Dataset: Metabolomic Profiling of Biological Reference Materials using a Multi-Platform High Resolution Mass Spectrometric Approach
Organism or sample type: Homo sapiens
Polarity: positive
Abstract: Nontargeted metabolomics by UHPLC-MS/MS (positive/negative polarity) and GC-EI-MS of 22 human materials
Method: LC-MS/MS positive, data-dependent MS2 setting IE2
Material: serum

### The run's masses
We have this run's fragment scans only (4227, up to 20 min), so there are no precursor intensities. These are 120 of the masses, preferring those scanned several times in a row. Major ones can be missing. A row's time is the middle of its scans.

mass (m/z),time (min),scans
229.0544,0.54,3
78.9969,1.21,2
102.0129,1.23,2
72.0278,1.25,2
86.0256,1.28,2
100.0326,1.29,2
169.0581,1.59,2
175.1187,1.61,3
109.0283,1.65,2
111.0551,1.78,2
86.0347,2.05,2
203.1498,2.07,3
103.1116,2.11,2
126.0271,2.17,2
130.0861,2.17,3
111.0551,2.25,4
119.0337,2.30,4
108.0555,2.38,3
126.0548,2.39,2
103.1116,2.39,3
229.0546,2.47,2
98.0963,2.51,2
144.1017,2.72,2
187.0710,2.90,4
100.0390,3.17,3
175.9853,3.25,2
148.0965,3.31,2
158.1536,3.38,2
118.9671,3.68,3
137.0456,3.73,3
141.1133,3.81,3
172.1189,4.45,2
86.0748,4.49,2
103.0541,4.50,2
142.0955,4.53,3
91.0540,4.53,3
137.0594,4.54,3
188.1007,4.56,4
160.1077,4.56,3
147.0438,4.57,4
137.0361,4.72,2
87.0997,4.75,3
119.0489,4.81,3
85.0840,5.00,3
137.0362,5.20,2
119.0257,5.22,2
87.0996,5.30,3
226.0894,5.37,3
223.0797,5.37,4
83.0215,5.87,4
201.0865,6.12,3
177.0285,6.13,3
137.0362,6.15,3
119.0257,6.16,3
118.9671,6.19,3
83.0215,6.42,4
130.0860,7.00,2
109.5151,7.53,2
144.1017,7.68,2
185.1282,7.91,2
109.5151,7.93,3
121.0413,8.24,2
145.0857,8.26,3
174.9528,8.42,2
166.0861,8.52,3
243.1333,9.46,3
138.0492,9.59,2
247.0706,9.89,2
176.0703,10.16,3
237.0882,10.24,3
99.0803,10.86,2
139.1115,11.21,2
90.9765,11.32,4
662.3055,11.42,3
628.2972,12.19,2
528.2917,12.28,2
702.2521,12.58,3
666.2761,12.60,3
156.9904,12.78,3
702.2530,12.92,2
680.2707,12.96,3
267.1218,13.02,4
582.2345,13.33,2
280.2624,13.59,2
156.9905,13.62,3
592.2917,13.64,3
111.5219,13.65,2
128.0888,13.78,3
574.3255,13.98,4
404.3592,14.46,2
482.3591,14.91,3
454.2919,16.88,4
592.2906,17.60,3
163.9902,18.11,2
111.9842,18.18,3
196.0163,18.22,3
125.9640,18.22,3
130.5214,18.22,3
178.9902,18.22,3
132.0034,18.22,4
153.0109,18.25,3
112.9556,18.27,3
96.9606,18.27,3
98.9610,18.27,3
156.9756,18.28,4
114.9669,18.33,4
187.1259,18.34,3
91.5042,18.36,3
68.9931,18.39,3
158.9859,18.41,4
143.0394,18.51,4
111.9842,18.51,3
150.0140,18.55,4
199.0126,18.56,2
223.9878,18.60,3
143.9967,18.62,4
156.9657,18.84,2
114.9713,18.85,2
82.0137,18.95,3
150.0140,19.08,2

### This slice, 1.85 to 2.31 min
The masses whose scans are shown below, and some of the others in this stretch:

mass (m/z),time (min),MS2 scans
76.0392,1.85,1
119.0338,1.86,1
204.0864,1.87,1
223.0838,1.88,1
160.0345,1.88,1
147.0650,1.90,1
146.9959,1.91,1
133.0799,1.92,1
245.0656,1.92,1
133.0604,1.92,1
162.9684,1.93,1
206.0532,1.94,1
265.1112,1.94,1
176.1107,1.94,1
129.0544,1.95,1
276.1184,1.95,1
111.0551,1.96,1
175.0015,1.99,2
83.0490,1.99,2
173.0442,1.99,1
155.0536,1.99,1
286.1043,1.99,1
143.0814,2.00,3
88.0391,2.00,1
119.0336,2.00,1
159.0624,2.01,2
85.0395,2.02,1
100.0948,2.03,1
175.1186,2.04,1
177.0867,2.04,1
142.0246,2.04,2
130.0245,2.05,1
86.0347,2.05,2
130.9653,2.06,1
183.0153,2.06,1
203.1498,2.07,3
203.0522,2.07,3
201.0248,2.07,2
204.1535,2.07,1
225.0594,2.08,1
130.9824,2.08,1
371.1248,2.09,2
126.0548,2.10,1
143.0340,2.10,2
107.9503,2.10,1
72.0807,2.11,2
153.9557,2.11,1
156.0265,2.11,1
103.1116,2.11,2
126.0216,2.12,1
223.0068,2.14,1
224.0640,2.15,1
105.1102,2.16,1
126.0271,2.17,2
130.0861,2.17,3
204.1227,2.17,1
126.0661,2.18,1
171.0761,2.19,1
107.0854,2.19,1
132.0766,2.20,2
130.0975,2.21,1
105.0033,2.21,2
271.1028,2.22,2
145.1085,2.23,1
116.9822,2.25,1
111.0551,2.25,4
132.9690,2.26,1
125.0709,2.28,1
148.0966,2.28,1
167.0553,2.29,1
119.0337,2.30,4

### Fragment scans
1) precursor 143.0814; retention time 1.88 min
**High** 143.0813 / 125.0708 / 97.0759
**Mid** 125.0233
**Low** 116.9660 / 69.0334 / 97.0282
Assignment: Ion C6H11N2O2+, likely [M+H]+ of C6H10N2O2; structure open. Confidence 0.94.
Assigned peaks: 143.0813: precursor; 125.0708: C6H9N2O+ (H2O lost); 97.0759: C5H9N2+ (CH2O2 lost); 97.0282: C5H5O2+ (CH6N2 lost); 69.0334: C4H5O+ (C2H6N2O lost)
Candidates for C6H10N2O2 [M+H]+, with the chance of each: [5-(hydrazinylmethyl)furan-2-yl]methanol, NNCc1ccc(CO)o1 (10%); 1-(1-methylimidazol-4-yl)ethane-1,2-diol, Cn1cnc(C(O)CO)c1 (9%); something else (81%)

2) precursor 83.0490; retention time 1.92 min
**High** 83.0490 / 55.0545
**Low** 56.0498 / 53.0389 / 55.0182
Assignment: Composition C5H7O+; not identified further. Possibly formed in the source. Confidence 1.00.
Assigned peaks: 83.0490: precursor; 55.0545: C4H7+ (CO lost); 53.0389: C4H5+ (CH2O lost)

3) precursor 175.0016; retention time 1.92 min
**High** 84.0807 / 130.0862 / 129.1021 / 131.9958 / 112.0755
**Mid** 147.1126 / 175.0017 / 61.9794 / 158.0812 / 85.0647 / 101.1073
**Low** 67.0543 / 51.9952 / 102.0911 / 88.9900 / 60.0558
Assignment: Losses from the precursor: HNCO to 131.9958.

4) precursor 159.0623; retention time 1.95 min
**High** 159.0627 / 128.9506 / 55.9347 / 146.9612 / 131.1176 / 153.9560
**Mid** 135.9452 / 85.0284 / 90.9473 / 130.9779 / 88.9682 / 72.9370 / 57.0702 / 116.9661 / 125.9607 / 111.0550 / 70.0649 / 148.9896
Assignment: By mass alone: 111.0550 C5H7N2O+, 85.0284 C4H5O2+, 57.0702 C4H9+.

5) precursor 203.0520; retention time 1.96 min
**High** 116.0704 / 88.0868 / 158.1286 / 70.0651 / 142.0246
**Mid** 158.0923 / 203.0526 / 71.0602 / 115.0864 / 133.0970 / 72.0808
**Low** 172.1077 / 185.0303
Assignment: By mass alone: 71.0602 C3H7N2+.

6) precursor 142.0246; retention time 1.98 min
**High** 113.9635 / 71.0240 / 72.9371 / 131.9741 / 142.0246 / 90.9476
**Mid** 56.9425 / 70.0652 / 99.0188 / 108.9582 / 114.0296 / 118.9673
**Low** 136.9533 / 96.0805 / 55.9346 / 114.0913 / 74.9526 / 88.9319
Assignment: Reads as inorganic or metal-containing ion. Confidence 0.80.

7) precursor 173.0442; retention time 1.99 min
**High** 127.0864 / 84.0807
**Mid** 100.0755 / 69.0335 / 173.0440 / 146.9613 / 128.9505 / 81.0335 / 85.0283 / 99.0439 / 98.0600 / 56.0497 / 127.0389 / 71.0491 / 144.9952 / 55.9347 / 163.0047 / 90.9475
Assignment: By mass alone: 127.0389 C6H7O3+, 99.0439 C5H7O2+, 85.0283 C4H5O2+, 81.0335 C5H5O+, 71.0491 C4H7O+, 69.0335 C4H5O+.

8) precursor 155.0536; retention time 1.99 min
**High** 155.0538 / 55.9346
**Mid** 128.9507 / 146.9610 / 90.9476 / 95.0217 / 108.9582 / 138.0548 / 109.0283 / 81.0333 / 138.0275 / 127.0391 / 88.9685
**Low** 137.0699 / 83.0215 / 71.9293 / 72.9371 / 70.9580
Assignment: Composition C3H8N4NaO2+; not identified further.

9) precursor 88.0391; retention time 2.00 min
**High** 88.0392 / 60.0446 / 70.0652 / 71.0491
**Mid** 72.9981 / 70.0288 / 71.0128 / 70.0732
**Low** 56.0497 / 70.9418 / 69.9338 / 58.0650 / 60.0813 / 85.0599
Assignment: Ion C3H6NO2+, likely [M+H]+ of C3H5NO2; structure open.

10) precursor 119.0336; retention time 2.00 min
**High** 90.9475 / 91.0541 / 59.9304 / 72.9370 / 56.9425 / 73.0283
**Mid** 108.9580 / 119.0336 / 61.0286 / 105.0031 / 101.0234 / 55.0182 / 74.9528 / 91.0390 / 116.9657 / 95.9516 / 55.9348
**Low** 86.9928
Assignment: Ion C4H7O4+, likely [M+H]+ of C4H6O4; structure open. Much of the strong signal is not assigned to this ion.

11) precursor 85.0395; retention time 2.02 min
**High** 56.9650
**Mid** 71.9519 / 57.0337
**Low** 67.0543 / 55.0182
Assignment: Composition C3H5N2O+; not identified further. This ion alone may not settle the call.

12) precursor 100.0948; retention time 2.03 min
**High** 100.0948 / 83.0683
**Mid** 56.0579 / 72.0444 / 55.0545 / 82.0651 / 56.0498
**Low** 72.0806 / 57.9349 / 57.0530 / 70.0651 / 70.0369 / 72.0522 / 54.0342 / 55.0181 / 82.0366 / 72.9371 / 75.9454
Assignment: Composition C5H11N2+; not identified further. The selected precursor is its M+1 isotope peak.

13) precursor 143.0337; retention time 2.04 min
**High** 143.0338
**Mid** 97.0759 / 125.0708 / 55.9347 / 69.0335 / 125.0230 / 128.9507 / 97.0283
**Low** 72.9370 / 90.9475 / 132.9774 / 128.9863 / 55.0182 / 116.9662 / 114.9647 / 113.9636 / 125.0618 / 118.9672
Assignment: Ion C6H7O4+, likely [M+H]+ of C6H6O4; structure open.

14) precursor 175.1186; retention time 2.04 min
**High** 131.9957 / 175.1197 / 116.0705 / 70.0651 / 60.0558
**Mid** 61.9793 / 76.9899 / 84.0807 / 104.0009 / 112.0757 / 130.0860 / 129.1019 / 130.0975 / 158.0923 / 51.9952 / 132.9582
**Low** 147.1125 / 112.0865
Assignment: Composition C6H15N4O2+; not identified further.

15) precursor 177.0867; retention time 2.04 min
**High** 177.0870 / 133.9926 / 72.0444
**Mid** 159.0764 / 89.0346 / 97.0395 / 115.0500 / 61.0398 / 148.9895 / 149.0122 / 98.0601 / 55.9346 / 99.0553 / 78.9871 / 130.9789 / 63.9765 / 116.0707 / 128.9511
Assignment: Ion C6H13N2O4+, likely [M+H]+ of C6H12N2O4; structure open. Confidence 0.82.
Assigned peaks: 177.0870: precursor; 159.0764: C6H11N2O3+ (H2O lost); 116.0707: C5H10NO2+ (CH3NO2 lost); 115.0500: C4H7N2O2+ (C2H6O2 lost); 99.0553: C4H7N2O+ (C2H6O3 lost); 98.0601: C5H8NO+ (CH5NO3 lost); 97.0395: C4H5N2O+; 89.0346: C2H5N2O2+ (C4H8O2 lost); 72.0444: C3H6NO+

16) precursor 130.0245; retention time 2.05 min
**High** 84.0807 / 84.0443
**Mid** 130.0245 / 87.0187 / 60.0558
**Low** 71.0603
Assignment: Ion C3H4N3O3+, likely [M+H]+ of C3H3N3O3; structure open. Much of the strong signal is not assigned to this ion.

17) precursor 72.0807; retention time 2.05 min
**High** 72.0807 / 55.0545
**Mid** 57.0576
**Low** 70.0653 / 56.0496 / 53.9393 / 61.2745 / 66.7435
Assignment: Composition C4H10N+; not identified further. Confidence 1.00.
Assigned peaks: 72.0807: precursor; 56.0496: C3H6N+ (CH4 lost); 55.0545: C4H7+ (NH3 lost)

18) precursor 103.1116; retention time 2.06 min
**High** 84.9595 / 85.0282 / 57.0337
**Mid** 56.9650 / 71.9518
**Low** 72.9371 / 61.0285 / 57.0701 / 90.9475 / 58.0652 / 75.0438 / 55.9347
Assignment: Ion C6H15O+, likely [M+H]+ of C6H14O; structure open. Much of the strong signal is not assigned to this ion.

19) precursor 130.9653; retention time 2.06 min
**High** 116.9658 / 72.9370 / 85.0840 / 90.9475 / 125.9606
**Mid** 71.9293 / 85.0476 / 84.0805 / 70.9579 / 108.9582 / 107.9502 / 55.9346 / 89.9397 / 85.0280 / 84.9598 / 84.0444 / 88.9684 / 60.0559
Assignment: Reads as inorganic or metal-containing ion. Confidence 0.80.

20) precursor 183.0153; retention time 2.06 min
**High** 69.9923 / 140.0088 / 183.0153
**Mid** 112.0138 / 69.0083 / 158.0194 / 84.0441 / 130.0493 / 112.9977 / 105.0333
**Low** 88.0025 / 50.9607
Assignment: Tentative formulas, best first: C5H3N4O4+ 0.44. Losses from the precursor: HNCO to 140.0088. By mass alone: 69.0083 C2HN2O+.

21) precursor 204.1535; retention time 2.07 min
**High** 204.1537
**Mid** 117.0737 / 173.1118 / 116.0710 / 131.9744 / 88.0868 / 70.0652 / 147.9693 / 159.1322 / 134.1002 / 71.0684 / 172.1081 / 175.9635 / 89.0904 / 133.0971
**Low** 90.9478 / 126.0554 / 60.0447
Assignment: Composition C8H19N4O2+; not identified further. The selected precursor is its M+1 isotope peak.

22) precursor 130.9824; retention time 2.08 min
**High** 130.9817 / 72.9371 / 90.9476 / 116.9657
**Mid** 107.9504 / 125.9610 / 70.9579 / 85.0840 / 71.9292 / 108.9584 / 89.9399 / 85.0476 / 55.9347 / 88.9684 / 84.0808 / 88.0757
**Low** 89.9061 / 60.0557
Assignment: Reads as inorganic or metal-containing ion. Confidence 0.80.

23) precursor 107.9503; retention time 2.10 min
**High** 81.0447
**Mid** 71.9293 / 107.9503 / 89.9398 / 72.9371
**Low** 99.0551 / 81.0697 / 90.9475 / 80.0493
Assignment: Reads as inorganic or metal-containing ion. Confidence 0.80.

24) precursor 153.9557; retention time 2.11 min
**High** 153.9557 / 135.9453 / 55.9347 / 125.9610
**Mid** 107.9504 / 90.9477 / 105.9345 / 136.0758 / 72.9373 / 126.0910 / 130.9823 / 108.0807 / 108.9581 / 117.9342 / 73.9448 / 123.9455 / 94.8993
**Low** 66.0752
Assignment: Likely iron adduct ion: FeC2H5NO2Na+. Confidence 0.97.

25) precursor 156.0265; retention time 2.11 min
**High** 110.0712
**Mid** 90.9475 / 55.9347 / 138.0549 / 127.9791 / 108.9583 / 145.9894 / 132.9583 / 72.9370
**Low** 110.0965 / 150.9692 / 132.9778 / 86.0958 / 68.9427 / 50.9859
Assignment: Best ion formula, uncertain: C4H7NNaO4+. This ion alone may not settle the call. Much of the strong signal is not assigned to this ion.

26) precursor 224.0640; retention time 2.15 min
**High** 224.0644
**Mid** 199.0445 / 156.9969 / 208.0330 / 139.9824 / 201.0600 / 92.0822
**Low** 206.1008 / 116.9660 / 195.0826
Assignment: Composition C7H11N3NaO4+; not identified further. This ion alone may not settle the call.

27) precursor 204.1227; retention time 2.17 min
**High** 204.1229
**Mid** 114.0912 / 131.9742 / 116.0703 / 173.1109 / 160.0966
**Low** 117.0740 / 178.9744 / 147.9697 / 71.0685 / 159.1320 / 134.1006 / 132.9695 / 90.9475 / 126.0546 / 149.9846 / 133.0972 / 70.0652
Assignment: Composition C9H18NO4+; not identified further. A better scan would help confirm this.

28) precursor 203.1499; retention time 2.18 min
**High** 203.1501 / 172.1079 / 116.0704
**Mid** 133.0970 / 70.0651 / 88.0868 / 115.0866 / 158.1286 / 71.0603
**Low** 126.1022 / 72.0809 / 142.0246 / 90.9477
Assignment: [M+H]+ of C8H18N4O2: Symmetric dimethylarginine, CN=C(NC)NCCCC(N)C(=O)O. Confidence 0.95. Likely class: Carboxylic acids and derivatives.
Assigned peaks: 203.1501: precursor; 172.1079: C7H14N3O2+ (CH5N lost); 158.1286: C7H16N3O+ (CH3NO lost); 133.0970: C5H13N2O2+ (C3H6N2 lost); 126.1022: C6H12N3+ (C2H7NO2 lost); 116.0704: C5H10NO2+ (C3H9N3 lost); 115.0866: C5H11N2O+ (C3H8N2O lost); 88.0868: C3H10N3+; 71.0603: C3H7N2+; 70.0651: C4H8N+
Candidates for C8H18N4O2 [M+H]+, with the chance of each: Symmetric dimethylarginine, CN=C(NC)NCCCC(N)C(=O)O (95%); something else (5%)

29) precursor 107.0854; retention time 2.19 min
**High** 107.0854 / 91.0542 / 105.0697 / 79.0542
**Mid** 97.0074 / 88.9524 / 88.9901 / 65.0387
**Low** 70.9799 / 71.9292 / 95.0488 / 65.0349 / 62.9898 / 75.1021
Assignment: Composition C8H11+; not identified further. Confidence 1.00.
Assigned peaks: 107.0854: precursor; 91.0542: C7H7+ (CH4 lost); 79.0542: C6H7+ (C2H4 lost); 65.0387: C5H5+ (C3H6 lost)
Candidates for C8H12O [M+H-H2O]+, with the chance of each: 2,5-dimethylcyclohexa-2,4-dien-1-ol, CC1=CC=C(C)C(O)C1 (7%); 1,5-dimethylcyclohexa-2,4-dien-1-ol, CC1=CC=CC(C)(O)C1 (6%); 1,4-dimethylcyclohexa-2,4-dien-1-ol, CC1=CCC(C)(O)C=C1 (5%); something else (82%)

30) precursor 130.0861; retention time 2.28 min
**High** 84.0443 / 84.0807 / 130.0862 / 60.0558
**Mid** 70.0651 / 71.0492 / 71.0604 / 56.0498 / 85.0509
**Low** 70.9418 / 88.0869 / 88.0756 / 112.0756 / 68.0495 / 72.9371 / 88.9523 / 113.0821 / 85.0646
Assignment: Composition C6H12NO2+; not identified further. Possibly formed in the source. Confidence 0.98.
Assigned peaks: 130.0862: precursor; 112.0756: C6H10NO+ (H2O lost); 88.0756: C4H10NO+ (C2H2O lost); 84.0807: C5H10N+ (CH2O2 lost); 84.0443: C4H6NO+ (C2H6O lost); 71.0492: C4H7O+ (C2H5NO lost); 70.0651: C4H8N+ (C2H4O2 lost); 56.0498: C3H6N+ (C3H6O2 lost)

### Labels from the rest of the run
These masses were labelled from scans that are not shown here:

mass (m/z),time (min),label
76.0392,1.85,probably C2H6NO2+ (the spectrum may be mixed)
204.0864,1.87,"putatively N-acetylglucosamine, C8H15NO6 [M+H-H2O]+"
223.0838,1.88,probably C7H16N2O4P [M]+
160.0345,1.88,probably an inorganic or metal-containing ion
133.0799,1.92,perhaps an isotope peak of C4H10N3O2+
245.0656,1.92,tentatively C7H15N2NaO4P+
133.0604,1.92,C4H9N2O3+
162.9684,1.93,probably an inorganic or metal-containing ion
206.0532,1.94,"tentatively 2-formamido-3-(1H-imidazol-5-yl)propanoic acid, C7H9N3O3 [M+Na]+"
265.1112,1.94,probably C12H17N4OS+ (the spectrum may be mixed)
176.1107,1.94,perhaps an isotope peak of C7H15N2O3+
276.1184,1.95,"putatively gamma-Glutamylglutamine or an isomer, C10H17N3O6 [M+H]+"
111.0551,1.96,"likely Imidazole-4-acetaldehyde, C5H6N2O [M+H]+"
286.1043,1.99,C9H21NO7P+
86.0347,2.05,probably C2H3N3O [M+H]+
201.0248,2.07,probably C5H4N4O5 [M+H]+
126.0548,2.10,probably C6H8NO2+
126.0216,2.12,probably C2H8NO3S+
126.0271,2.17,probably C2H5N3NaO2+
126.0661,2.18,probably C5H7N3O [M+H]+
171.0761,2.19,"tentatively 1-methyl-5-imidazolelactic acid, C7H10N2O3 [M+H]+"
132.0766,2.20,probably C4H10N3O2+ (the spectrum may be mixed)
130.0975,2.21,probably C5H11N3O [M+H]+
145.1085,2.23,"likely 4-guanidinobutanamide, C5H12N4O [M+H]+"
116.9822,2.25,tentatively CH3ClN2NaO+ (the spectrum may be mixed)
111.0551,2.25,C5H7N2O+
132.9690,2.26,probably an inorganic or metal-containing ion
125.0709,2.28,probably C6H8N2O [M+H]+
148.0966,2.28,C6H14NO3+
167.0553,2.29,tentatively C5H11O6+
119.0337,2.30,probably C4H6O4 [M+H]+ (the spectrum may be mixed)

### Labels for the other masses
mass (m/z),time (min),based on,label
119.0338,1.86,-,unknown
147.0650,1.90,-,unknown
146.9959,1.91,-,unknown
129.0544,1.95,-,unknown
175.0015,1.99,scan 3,unknown
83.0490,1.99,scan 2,C5H7O+
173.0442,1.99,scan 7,unknown
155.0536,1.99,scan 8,probably C3H8N4NaO2+
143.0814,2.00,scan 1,probably C6H10N2O2 [M+H]+
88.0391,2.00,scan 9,probably C3H5NO2 [M+H]+
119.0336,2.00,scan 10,probably C4H6O4 [M+H]+ (the spectrum may be mixed)
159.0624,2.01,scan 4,unknown
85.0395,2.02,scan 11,probably C3H5N2O+
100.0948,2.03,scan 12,perhaps an isotope peak of C5H11N2+
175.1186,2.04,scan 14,probably C6H15N4O2+
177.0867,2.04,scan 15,probably C6H12N2O4 [M+H]+
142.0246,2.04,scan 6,probably an inorganic or metal-containing ion
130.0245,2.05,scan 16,probably C3H3N3O3 [M+H]+ (the spectrum may be mixed)
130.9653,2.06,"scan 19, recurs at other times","probably an inorganic or metal-containing ion (perhaps background, or a peak's tail)"
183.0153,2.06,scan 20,unknown
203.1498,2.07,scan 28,"Symmetric dimethylarginine, C8H18N4O2 [M+H]+"
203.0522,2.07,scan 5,unknown
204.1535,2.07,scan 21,perhaps an isotope peak of C8H19N4O2+
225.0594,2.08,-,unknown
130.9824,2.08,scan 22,probably an inorganic or metal-containing ion
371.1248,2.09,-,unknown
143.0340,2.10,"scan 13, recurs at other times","probably C6H6O4 [M+H]+ (perhaps background, or a peak's tail)"
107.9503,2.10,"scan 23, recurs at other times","probably an inorganic or metal-containing ion (perhaps background, or a peak's tail)"
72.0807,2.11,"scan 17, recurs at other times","C4H10N+ (perhaps background, or a peak's tail)"
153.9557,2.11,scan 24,probably an iron adduct ion
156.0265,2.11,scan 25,tentatively C4H7NNaO4+ (the spectrum may be mixed)
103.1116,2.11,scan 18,probably C6H14O [M+H]+ (the spectrum may be mixed)
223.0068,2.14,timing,probably [M+Na]+ of the molecule that gives 201.0248 (C5H4N4O5)
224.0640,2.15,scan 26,probably C7H11N3NaO4+
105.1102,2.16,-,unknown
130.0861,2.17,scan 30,C6H12NO2+
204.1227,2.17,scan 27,probably C9H18NO4+
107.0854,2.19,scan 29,C8H11+
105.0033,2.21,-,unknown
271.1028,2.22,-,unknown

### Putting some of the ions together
- At 2.07 min, 2 masses probably come from one molecule, C5H4N4O5: 201.0248 [M+H]+ and 223.0068 [M+Na]+.